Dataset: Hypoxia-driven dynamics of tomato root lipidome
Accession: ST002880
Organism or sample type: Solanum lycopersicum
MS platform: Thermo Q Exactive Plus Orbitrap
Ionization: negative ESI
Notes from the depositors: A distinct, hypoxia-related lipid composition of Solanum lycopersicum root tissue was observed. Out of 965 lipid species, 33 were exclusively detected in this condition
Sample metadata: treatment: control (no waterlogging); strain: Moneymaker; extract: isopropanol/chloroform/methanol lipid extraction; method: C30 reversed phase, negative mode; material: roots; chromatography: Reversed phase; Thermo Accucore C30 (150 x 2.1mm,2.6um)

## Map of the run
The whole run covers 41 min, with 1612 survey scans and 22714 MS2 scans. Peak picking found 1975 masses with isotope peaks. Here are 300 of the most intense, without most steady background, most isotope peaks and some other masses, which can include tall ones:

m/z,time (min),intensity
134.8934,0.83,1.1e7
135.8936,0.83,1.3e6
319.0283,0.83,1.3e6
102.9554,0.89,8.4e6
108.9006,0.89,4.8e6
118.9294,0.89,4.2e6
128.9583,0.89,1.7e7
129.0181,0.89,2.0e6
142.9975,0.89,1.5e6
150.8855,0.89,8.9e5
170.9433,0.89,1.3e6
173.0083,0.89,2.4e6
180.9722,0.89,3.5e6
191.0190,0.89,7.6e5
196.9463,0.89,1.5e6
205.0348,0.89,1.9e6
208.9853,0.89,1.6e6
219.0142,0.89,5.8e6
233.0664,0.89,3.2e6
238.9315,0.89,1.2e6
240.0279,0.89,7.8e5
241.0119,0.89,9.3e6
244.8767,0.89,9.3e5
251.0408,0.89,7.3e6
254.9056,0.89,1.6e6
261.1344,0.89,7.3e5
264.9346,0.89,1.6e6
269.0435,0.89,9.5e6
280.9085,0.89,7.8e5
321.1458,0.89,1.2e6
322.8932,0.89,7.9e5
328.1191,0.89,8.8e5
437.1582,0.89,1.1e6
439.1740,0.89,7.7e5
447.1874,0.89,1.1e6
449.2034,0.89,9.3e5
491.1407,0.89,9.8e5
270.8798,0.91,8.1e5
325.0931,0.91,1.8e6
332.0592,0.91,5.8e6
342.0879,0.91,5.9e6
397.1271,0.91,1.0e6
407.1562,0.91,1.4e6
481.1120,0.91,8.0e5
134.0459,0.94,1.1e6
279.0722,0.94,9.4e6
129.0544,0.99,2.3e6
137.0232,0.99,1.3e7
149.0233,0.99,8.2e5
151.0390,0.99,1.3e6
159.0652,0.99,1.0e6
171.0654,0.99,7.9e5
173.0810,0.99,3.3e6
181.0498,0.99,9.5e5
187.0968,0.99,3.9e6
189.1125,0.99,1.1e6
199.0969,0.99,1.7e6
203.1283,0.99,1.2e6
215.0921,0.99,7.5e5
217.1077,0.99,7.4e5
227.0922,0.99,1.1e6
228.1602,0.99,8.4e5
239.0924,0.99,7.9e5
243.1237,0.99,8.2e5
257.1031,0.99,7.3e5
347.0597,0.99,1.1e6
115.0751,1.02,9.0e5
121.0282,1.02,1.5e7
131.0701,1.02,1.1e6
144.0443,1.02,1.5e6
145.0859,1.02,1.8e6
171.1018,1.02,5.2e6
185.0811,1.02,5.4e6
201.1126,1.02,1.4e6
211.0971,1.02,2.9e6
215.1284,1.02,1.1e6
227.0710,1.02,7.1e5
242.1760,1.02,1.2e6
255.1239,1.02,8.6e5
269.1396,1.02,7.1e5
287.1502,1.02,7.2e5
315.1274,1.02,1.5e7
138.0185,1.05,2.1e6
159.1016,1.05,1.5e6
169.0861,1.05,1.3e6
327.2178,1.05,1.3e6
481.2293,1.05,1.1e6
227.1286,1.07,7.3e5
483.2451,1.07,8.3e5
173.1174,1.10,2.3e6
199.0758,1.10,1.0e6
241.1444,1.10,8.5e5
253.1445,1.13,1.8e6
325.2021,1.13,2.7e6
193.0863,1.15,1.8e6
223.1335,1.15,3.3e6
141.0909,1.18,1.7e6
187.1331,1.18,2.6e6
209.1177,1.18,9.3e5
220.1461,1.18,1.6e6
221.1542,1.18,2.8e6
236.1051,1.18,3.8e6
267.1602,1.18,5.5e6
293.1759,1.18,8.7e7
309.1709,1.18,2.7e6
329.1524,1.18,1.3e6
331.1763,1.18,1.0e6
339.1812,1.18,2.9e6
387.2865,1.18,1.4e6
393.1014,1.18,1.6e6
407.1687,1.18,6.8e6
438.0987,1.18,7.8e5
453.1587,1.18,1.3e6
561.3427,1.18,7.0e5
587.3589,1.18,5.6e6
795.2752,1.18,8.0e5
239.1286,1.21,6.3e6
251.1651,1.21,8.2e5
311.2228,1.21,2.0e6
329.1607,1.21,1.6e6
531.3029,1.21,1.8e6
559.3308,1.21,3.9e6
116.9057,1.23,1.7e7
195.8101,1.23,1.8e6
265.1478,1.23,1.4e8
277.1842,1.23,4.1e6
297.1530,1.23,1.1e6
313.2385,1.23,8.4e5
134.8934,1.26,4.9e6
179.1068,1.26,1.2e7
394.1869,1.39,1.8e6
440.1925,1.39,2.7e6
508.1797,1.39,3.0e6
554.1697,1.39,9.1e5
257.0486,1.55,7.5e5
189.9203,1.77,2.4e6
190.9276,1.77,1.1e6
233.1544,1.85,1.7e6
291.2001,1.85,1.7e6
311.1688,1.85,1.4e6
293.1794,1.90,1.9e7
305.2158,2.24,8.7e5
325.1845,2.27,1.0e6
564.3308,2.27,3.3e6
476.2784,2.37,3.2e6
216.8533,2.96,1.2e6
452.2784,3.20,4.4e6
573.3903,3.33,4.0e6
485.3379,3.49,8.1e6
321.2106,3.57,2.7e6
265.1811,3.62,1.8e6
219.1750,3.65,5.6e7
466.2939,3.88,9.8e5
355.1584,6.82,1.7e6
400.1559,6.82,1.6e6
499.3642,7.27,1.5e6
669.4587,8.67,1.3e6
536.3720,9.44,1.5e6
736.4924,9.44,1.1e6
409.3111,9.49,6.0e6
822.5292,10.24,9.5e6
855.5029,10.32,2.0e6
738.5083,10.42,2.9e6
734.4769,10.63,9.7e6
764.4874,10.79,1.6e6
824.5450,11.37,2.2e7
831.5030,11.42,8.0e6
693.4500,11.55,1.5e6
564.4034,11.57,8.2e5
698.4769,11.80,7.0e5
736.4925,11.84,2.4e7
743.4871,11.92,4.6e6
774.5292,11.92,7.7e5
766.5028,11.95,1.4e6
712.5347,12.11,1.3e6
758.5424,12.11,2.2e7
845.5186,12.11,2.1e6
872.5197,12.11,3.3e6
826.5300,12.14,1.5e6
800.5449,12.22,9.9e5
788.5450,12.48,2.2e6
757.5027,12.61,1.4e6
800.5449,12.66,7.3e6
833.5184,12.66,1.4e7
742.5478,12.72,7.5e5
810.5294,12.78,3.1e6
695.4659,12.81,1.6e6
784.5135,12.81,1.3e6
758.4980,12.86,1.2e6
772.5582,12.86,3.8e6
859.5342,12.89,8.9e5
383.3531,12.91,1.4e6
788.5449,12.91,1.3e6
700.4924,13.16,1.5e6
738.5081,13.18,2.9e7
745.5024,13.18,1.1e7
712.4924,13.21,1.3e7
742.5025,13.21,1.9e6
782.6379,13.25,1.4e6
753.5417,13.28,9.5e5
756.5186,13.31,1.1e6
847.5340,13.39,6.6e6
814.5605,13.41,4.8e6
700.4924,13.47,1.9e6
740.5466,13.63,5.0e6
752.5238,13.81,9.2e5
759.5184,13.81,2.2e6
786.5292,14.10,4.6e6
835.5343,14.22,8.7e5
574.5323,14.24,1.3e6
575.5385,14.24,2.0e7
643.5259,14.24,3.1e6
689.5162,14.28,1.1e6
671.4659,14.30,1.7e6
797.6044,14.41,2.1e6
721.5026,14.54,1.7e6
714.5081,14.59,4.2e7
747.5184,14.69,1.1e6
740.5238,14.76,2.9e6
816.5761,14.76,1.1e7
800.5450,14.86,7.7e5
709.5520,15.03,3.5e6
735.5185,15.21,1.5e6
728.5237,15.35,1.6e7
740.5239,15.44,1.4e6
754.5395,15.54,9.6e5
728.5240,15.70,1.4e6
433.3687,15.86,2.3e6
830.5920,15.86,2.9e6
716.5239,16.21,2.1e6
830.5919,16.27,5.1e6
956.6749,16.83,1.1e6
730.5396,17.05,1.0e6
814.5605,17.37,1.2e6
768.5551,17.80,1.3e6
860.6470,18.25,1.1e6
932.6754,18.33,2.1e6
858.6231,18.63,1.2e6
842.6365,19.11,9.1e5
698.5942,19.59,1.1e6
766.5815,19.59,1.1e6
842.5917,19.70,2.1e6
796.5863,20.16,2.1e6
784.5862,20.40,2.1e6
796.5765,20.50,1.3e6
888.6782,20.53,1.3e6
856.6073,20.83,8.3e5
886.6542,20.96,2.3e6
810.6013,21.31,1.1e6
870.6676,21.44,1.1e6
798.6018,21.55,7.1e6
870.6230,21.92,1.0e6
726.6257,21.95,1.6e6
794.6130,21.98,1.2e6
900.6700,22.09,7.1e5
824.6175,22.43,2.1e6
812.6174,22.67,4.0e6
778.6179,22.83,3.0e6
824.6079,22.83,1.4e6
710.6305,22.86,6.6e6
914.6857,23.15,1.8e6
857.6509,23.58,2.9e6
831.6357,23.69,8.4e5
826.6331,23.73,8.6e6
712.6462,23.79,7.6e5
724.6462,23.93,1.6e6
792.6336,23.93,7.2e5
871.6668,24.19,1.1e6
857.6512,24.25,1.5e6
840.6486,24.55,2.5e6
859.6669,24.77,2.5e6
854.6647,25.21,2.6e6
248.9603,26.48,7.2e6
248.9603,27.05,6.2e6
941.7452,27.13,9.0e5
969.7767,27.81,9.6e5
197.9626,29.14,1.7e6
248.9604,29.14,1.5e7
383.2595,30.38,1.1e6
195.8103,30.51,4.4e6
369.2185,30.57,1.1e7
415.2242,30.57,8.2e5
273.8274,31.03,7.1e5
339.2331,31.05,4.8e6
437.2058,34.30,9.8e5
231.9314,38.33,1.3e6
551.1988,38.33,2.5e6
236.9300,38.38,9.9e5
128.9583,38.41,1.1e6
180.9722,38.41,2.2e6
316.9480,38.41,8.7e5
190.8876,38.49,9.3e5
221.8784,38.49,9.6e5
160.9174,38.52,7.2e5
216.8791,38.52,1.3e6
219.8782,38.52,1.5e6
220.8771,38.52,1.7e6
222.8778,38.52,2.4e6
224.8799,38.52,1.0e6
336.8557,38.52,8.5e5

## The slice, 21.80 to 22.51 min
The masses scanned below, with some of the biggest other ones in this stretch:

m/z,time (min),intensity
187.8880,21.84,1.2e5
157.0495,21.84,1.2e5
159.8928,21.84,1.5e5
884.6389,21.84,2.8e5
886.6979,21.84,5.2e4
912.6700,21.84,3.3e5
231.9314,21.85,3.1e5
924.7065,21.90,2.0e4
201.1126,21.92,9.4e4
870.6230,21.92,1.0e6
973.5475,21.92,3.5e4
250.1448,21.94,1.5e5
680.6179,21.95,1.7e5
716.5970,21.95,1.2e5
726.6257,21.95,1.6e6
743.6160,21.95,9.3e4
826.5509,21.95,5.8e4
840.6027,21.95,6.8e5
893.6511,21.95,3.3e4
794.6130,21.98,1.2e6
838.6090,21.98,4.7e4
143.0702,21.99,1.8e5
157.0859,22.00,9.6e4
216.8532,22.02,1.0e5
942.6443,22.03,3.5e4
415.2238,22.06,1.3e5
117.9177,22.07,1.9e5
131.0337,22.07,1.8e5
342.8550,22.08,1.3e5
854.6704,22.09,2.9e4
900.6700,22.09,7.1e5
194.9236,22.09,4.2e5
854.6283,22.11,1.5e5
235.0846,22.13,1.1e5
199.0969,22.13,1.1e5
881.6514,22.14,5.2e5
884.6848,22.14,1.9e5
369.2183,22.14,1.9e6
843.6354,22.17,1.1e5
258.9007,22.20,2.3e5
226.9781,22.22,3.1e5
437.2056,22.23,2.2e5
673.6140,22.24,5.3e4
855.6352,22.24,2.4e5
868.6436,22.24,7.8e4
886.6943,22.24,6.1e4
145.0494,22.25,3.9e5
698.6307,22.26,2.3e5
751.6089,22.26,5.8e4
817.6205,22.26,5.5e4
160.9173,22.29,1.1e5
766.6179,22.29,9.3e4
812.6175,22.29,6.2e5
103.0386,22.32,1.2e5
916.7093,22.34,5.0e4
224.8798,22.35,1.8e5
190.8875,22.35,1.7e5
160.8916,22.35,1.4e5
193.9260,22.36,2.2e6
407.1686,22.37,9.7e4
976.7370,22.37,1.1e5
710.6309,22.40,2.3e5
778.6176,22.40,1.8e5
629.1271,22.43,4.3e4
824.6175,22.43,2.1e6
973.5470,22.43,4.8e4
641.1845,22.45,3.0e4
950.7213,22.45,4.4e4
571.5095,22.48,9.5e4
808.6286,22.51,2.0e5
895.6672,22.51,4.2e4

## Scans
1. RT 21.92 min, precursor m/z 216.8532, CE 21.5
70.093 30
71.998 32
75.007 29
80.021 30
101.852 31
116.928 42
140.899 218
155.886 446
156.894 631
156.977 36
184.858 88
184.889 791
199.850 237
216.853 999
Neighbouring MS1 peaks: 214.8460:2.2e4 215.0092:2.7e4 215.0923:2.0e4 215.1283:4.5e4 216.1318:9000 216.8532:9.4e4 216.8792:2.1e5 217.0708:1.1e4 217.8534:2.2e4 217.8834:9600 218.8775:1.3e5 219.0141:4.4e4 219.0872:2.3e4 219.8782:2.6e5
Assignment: Reads as inorganic or metal-containing ion. The spectrum may be mixed.

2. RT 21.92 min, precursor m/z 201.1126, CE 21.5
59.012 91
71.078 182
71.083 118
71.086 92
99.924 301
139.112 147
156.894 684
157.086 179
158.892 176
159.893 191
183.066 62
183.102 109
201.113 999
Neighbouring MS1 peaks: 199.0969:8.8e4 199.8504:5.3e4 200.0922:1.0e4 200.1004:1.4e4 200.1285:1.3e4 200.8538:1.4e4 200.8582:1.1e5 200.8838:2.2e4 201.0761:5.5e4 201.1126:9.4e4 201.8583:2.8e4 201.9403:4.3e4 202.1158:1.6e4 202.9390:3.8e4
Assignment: Ion formula C10H17O4-; adduct and structure open. The spectrum may be mixed.

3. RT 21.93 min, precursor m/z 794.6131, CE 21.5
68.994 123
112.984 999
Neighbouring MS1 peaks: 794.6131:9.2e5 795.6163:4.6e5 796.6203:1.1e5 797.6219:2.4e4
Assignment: Best ion formula, uncertain: C44H85NNaO9-. Another ion of the same compound would help confirm this.

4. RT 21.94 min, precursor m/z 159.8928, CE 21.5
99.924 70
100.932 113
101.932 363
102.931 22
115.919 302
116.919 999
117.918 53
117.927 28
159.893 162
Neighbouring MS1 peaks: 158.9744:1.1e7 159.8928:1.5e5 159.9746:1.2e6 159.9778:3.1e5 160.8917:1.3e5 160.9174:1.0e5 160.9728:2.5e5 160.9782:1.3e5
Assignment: Reads as inorganic or metal-containing ion. The spectrum may be mixed.

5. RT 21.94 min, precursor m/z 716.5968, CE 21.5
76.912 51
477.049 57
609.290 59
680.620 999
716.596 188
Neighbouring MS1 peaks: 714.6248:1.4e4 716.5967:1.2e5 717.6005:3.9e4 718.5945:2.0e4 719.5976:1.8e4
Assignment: [M+Cl]- of Cer 42:1;O4, C42H83NO5. Another ion of the same compound would help confirm this.
Peak assignments: 716.596 C42H83ClNO5- precursor; 680.620 C42H82NO5- (HCl lost)

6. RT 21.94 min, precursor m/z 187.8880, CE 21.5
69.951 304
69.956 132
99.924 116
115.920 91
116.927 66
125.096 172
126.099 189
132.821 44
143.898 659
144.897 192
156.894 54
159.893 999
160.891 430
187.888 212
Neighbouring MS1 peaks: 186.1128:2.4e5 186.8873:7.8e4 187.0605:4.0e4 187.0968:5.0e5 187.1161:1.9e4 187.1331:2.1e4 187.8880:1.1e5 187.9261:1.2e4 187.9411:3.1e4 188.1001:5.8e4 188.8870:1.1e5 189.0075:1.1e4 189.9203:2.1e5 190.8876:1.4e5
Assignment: Reads as inorganic or metal-containing ion.

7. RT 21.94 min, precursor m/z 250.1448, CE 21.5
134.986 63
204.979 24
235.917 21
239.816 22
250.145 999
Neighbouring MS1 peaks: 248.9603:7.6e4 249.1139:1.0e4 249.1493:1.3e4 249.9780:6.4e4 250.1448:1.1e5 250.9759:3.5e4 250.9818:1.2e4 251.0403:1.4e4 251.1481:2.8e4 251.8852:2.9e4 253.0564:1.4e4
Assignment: Reads as inorganic or metal-containing ion. This scan alone may not settle the call.

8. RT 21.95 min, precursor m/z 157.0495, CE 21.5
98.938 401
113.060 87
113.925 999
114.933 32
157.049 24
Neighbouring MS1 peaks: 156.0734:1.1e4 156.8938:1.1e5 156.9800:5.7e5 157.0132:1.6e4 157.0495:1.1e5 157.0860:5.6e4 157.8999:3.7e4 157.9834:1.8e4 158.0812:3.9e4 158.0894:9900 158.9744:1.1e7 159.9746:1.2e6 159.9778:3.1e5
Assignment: Reads as inorganic or metal-containing ion. The spectrum may be mixed.

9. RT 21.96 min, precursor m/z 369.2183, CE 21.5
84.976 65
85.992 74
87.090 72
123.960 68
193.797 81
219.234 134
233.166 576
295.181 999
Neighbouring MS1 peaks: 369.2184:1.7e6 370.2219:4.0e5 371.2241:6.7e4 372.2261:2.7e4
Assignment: Best ion formula, uncertain: C22H29N2O3-.
Peak assignments: 295.181 C19H23N2O- (C3H6O2 lost); 233.166 C14H21N2O-

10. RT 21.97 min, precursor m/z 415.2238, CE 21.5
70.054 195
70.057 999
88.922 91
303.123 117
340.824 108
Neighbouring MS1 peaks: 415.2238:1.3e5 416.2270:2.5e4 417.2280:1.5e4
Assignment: Best ion formula, uncertain: C23H31N2O5-. Another ion of the same compound would help confirm this. Much of the strong signal is not assigned to this ion.

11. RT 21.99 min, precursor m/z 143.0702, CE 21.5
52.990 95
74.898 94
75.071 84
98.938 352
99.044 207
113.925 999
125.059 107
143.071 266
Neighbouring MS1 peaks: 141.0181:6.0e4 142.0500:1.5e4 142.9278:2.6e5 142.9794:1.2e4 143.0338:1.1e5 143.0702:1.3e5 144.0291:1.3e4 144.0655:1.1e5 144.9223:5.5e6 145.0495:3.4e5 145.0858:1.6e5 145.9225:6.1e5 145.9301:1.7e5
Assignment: Reads as inorganic or metal-containing ion. This scan alone may not settle the call. The spectrum may be mixed.

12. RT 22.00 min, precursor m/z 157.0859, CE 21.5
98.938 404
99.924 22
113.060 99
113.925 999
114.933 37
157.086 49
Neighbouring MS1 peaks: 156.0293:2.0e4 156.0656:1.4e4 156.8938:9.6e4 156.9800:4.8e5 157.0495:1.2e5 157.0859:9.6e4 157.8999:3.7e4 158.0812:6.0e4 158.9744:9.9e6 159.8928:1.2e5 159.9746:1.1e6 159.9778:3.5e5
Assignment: Reads as inorganic or metal-containing ion. The spectrum may be mixed.

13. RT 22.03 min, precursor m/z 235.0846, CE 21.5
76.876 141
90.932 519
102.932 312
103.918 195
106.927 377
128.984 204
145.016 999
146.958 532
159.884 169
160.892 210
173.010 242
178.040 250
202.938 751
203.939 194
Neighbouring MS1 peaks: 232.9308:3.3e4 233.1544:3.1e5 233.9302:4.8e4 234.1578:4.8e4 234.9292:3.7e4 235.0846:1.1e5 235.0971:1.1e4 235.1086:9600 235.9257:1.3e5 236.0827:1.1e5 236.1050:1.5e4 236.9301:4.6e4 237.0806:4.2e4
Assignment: Reads as inorganic or metal-containing ion. This scan alone may not settle the call.

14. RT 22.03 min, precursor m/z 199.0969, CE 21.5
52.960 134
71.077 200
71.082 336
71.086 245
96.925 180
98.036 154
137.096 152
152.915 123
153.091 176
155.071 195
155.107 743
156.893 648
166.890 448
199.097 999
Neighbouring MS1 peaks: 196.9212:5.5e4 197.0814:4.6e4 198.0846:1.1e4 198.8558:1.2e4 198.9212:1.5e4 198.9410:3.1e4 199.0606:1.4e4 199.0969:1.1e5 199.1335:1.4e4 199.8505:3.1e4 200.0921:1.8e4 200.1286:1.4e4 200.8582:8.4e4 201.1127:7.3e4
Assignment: Mass differences fit CO2 to 155.107, CH2O2 to 153.091. No confident formula. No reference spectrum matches.

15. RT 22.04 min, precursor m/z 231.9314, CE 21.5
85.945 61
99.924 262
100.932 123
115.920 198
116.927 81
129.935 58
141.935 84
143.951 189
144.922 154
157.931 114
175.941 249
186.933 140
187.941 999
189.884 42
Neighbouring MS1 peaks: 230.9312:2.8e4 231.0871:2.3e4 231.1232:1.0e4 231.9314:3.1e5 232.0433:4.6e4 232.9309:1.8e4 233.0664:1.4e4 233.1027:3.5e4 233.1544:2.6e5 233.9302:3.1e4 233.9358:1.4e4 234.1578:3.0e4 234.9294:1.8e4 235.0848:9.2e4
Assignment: Reads as inorganic or metal-containing ion.

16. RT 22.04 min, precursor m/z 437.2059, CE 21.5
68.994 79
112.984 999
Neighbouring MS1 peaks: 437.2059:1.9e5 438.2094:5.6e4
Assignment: Best ion formula, uncertain: C23H30N2NaO5-. Another ion of the same compound would help confirm this.

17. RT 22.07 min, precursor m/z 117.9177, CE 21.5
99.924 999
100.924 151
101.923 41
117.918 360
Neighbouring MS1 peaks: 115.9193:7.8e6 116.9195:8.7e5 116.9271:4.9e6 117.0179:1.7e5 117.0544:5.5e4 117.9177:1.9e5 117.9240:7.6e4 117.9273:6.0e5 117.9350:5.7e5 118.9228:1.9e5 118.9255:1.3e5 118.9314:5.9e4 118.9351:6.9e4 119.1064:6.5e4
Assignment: Reads as inorganic or metal-containing ion. This scan alone may not settle the call. The spectrum may be mixed.

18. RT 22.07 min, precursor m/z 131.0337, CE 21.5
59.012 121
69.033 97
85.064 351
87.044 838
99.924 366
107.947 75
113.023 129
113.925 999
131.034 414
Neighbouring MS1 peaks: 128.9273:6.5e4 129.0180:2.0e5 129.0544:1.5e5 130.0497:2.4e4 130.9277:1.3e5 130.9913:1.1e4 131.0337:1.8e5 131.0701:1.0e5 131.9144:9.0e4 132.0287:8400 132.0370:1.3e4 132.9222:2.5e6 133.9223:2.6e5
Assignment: Mass differences fit CO2 to 87.044. No confident formula. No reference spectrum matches. The spectrum may be mixed.

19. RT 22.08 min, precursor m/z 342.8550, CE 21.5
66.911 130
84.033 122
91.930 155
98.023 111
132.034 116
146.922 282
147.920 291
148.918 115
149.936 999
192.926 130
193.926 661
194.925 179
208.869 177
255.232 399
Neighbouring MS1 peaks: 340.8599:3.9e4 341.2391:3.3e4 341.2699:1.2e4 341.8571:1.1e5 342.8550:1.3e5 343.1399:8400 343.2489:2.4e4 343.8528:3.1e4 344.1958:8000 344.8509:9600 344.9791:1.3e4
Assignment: Reads as inorganic or metal-containing ion.

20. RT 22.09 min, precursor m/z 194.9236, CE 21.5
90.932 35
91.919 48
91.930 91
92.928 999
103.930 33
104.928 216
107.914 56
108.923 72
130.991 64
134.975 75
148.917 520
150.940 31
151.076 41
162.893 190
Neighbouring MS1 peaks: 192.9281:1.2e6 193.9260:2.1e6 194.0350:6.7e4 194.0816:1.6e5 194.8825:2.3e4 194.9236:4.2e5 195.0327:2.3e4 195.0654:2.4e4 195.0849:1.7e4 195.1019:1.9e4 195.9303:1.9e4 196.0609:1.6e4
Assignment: Reads as inorganic or metal-containing ion.

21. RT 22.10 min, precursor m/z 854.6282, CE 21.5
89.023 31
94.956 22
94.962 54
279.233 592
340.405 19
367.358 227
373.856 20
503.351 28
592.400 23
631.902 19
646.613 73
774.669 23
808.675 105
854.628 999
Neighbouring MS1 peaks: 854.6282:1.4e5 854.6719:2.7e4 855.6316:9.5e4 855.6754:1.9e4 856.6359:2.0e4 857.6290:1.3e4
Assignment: Best ion formula, uncertain: C48H89NO9P-.
Peak assignments: 854.628 C48H89NO9P- precursor; 646.613 C42H80NO3-; 503.351 C27H52O6P-; 367.358 C24H47O2-; 279.233 C18H31O2-

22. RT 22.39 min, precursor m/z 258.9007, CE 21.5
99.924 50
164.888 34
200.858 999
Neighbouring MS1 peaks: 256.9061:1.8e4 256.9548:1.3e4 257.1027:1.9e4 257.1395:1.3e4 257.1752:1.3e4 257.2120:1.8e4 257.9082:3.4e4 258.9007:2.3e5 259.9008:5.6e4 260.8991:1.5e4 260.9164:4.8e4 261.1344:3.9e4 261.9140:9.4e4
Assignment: Reads as inorganic or metal-containing ion. This scan alone may not settle the call.

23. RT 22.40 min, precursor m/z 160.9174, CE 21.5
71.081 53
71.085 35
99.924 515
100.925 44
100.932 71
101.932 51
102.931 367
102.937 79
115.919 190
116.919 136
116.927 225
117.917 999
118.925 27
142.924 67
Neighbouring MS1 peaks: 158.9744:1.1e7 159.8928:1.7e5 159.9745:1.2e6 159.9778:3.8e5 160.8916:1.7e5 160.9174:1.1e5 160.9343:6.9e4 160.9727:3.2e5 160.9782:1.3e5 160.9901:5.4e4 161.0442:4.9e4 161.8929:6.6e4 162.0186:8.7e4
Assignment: Reads as inorganic or metal-containing ion. The spectrum may be mixed.

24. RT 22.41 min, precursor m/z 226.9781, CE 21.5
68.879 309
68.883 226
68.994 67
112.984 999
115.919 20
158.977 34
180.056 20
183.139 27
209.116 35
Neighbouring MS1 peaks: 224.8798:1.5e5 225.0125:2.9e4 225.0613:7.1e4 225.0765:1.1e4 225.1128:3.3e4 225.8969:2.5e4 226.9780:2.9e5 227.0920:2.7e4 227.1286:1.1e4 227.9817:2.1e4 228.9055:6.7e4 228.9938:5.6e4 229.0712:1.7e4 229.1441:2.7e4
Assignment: Reads as inorganic or metal-containing ion.

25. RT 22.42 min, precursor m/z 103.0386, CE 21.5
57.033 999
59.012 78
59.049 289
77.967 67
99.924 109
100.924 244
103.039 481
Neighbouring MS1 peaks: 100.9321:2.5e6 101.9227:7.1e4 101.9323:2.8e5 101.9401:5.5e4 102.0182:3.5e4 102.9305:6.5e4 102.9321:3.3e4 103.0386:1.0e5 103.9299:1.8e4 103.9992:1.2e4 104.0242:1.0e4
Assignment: Mass differences fit CO2 to 59.049, CH2O2 to 57.033. No confident formula. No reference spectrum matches.

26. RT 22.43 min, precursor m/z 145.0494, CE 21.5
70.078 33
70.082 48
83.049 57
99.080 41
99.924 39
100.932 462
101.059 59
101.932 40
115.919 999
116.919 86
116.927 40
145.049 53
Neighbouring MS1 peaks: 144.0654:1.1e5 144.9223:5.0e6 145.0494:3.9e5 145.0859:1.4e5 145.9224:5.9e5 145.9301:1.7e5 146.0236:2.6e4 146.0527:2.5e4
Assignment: Reads as inorganic or metal-containing ion. The spectrum may be mixed.

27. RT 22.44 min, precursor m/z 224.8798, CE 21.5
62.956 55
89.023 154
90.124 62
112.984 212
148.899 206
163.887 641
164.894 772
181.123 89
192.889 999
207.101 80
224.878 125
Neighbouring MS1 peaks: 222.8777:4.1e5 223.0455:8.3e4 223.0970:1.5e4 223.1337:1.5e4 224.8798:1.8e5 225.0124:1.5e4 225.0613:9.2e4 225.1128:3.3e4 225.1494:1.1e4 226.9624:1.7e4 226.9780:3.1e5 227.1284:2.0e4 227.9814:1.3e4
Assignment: Reads as inorganic or metal-containing ion.

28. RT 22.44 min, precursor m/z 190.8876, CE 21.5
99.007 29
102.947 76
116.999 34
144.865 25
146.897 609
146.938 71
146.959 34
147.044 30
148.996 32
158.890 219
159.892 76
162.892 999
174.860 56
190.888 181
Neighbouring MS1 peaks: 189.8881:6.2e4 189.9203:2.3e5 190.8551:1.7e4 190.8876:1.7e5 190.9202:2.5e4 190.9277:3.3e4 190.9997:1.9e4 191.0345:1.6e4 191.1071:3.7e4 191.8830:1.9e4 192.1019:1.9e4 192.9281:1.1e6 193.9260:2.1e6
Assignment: Reads as inorganic or metal-containing ion.

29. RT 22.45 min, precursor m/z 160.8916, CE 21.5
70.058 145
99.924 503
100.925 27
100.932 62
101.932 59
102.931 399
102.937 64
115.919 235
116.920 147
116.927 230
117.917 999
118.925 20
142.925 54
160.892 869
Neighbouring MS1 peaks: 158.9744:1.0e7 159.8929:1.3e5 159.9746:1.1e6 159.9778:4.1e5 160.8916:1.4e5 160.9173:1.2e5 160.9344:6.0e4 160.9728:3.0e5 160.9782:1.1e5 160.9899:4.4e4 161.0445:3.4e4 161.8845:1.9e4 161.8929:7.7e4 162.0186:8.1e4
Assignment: Reads as inorganic or metal-containing ion. The spectrum may be mixed.

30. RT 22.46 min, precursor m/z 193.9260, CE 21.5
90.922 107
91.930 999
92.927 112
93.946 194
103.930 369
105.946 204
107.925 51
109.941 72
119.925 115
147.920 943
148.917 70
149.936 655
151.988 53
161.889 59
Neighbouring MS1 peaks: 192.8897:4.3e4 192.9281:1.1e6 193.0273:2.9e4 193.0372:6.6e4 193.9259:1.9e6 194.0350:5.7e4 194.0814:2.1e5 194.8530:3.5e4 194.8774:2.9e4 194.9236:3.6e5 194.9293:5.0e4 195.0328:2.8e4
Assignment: Reads as inorganic or metal-containing ion.

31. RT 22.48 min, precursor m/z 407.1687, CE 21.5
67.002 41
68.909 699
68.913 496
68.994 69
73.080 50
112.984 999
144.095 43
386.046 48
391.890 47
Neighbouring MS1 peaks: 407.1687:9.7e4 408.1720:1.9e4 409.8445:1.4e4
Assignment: Ion formula C19H26F3O6-; adduct and structure open. Another ion of the same compound would help confirm this. Much of the strong signal is not assigned to this ion.

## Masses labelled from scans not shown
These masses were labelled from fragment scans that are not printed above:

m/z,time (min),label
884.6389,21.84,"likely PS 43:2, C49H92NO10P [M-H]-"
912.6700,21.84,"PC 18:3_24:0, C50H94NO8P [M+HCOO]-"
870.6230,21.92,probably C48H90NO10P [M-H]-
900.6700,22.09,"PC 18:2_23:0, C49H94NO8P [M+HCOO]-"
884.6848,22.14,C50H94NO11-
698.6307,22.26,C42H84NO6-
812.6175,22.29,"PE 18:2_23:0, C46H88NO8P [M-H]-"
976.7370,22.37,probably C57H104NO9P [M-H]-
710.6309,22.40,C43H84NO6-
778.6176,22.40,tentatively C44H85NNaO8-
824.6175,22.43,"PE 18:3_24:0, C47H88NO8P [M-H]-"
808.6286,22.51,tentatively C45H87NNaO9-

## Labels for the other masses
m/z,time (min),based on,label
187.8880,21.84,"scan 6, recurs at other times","probably an inorganic or metal-containing ion (perhaps background, or a peak's tail)"
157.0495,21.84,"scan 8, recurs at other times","probably an inorganic or metal-containing ion (perhaps background, or a peak's tail)"
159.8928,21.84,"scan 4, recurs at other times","probably an inorganic or metal-containing ion (perhaps background, or a peak's tail)"
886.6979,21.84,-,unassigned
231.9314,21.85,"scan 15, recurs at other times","probably an inorganic or metal-containing ion (perhaps background, or a peak's tail)"
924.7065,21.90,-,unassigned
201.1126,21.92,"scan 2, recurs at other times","probably C10H17O4- (the spectrum may be mixed) (perhaps background, or a peak's tail)"
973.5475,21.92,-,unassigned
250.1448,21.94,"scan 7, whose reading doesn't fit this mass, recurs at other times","unassigned (perhaps background, or a peak's tail)"
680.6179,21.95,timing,probably [M-H]- of the molecule that gives 716.5970 (likely Cer 42:1;O4)
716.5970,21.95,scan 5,"likely Cer 42:1;O4, C42H83NO5 [M+Cl]-"
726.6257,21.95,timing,probably [M+HCOO]- of the molecule that gives 716.5970 (likely Cer 42:1;O4)
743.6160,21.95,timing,probably [M+NO3]- of the molecule that gives 716.5970 (likely Cer 42:1;O4)
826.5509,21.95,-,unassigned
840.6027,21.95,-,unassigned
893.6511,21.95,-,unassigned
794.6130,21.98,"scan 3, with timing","tentatively C44H85NNaO9-, though it may just be [M+CF3COO]- of the molecule that gives 716.5970 (likely Cer 42:1;O4)"
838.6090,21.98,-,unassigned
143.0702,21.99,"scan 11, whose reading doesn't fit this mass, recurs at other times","unassigned (perhaps background, or a peak's tail)"
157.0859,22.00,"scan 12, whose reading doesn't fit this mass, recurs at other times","unassigned (perhaps background, or a peak's tail)"
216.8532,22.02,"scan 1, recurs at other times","probably an inorganic or metal-containing ion (perhaps background, or a peak's tail)"
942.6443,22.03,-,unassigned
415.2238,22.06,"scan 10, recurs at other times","tentatively C23H31N2O5- (the spectrum may be mixed) (perhaps background, or a peak's tail)"
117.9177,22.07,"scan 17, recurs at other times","probably an inorganic or metal-containing ion (perhaps background, or a peak's tail)"
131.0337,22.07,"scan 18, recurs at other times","unassigned (perhaps background, or a peak's tail)"
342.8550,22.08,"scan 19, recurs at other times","probably an inorganic or metal-containing ion (perhaps background, or a peak's tail)"
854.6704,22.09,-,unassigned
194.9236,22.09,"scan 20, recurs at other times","probably an inorganic or metal-containing ion (perhaps background, or a peak's tail)"
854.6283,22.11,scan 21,tentatively C48H89NO9P-
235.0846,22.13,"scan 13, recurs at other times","probably an inorganic or metal-containing ion (perhaps background, or a peak's tail)"
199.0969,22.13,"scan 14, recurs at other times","unassigned (perhaps background, or a peak's tail)"
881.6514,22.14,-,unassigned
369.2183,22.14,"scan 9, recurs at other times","tentatively C22H29N2O3- (perhaps background, or a peak's tail)"
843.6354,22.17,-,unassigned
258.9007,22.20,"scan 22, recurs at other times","probably an inorganic or metal-containing ion (perhaps background, or a peak's tail)"
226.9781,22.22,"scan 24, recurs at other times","probably an inorganic or metal-containing ion (perhaps background, or a peak's tail)"
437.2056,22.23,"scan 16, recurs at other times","tentatively C23H30N2NaO5- (perhaps background, or a peak's tail)"
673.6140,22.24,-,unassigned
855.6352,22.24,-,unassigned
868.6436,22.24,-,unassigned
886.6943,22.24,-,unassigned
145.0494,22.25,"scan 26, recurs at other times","probably an inorganic or metal-containing ion (perhaps background, or a peak's tail)"
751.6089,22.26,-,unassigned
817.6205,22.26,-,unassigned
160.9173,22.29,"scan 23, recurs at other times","probably an inorganic or metal-containing ion (perhaps background, or a peak's tail)"
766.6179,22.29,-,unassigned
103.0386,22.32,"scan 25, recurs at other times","unassigned (perhaps background, or a peak's tail)"
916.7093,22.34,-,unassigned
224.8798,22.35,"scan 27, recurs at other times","probably an inorganic or metal-containing ion (perhaps background, or a peak's tail)"
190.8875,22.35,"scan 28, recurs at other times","probably an inorganic or metal-containing ion (perhaps background, or a peak's tail)"
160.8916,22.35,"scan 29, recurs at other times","probably an inorganic or metal-containing ion (perhaps background, or a peak's tail)"
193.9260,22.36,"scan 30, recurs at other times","probably an inorganic or metal-containing ion (perhaps background, or a peak's tail)"
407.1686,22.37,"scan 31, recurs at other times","probably C19H26F3O6- (the spectrum may be mixed) (perhaps background, or a peak's tail)"
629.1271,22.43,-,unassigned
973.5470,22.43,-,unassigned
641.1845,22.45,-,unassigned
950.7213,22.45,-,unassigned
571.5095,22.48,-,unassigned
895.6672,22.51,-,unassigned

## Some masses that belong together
- At 21.95 min, 4 masses probably come from one molecule, likely Cer 42:1;O4 (C42H83NO5): 716.5970 [M+Cl]-, 680.6179 [M-H]-, 726.6257 [M+HCOO]- and 743.6160 [M+NO3]-.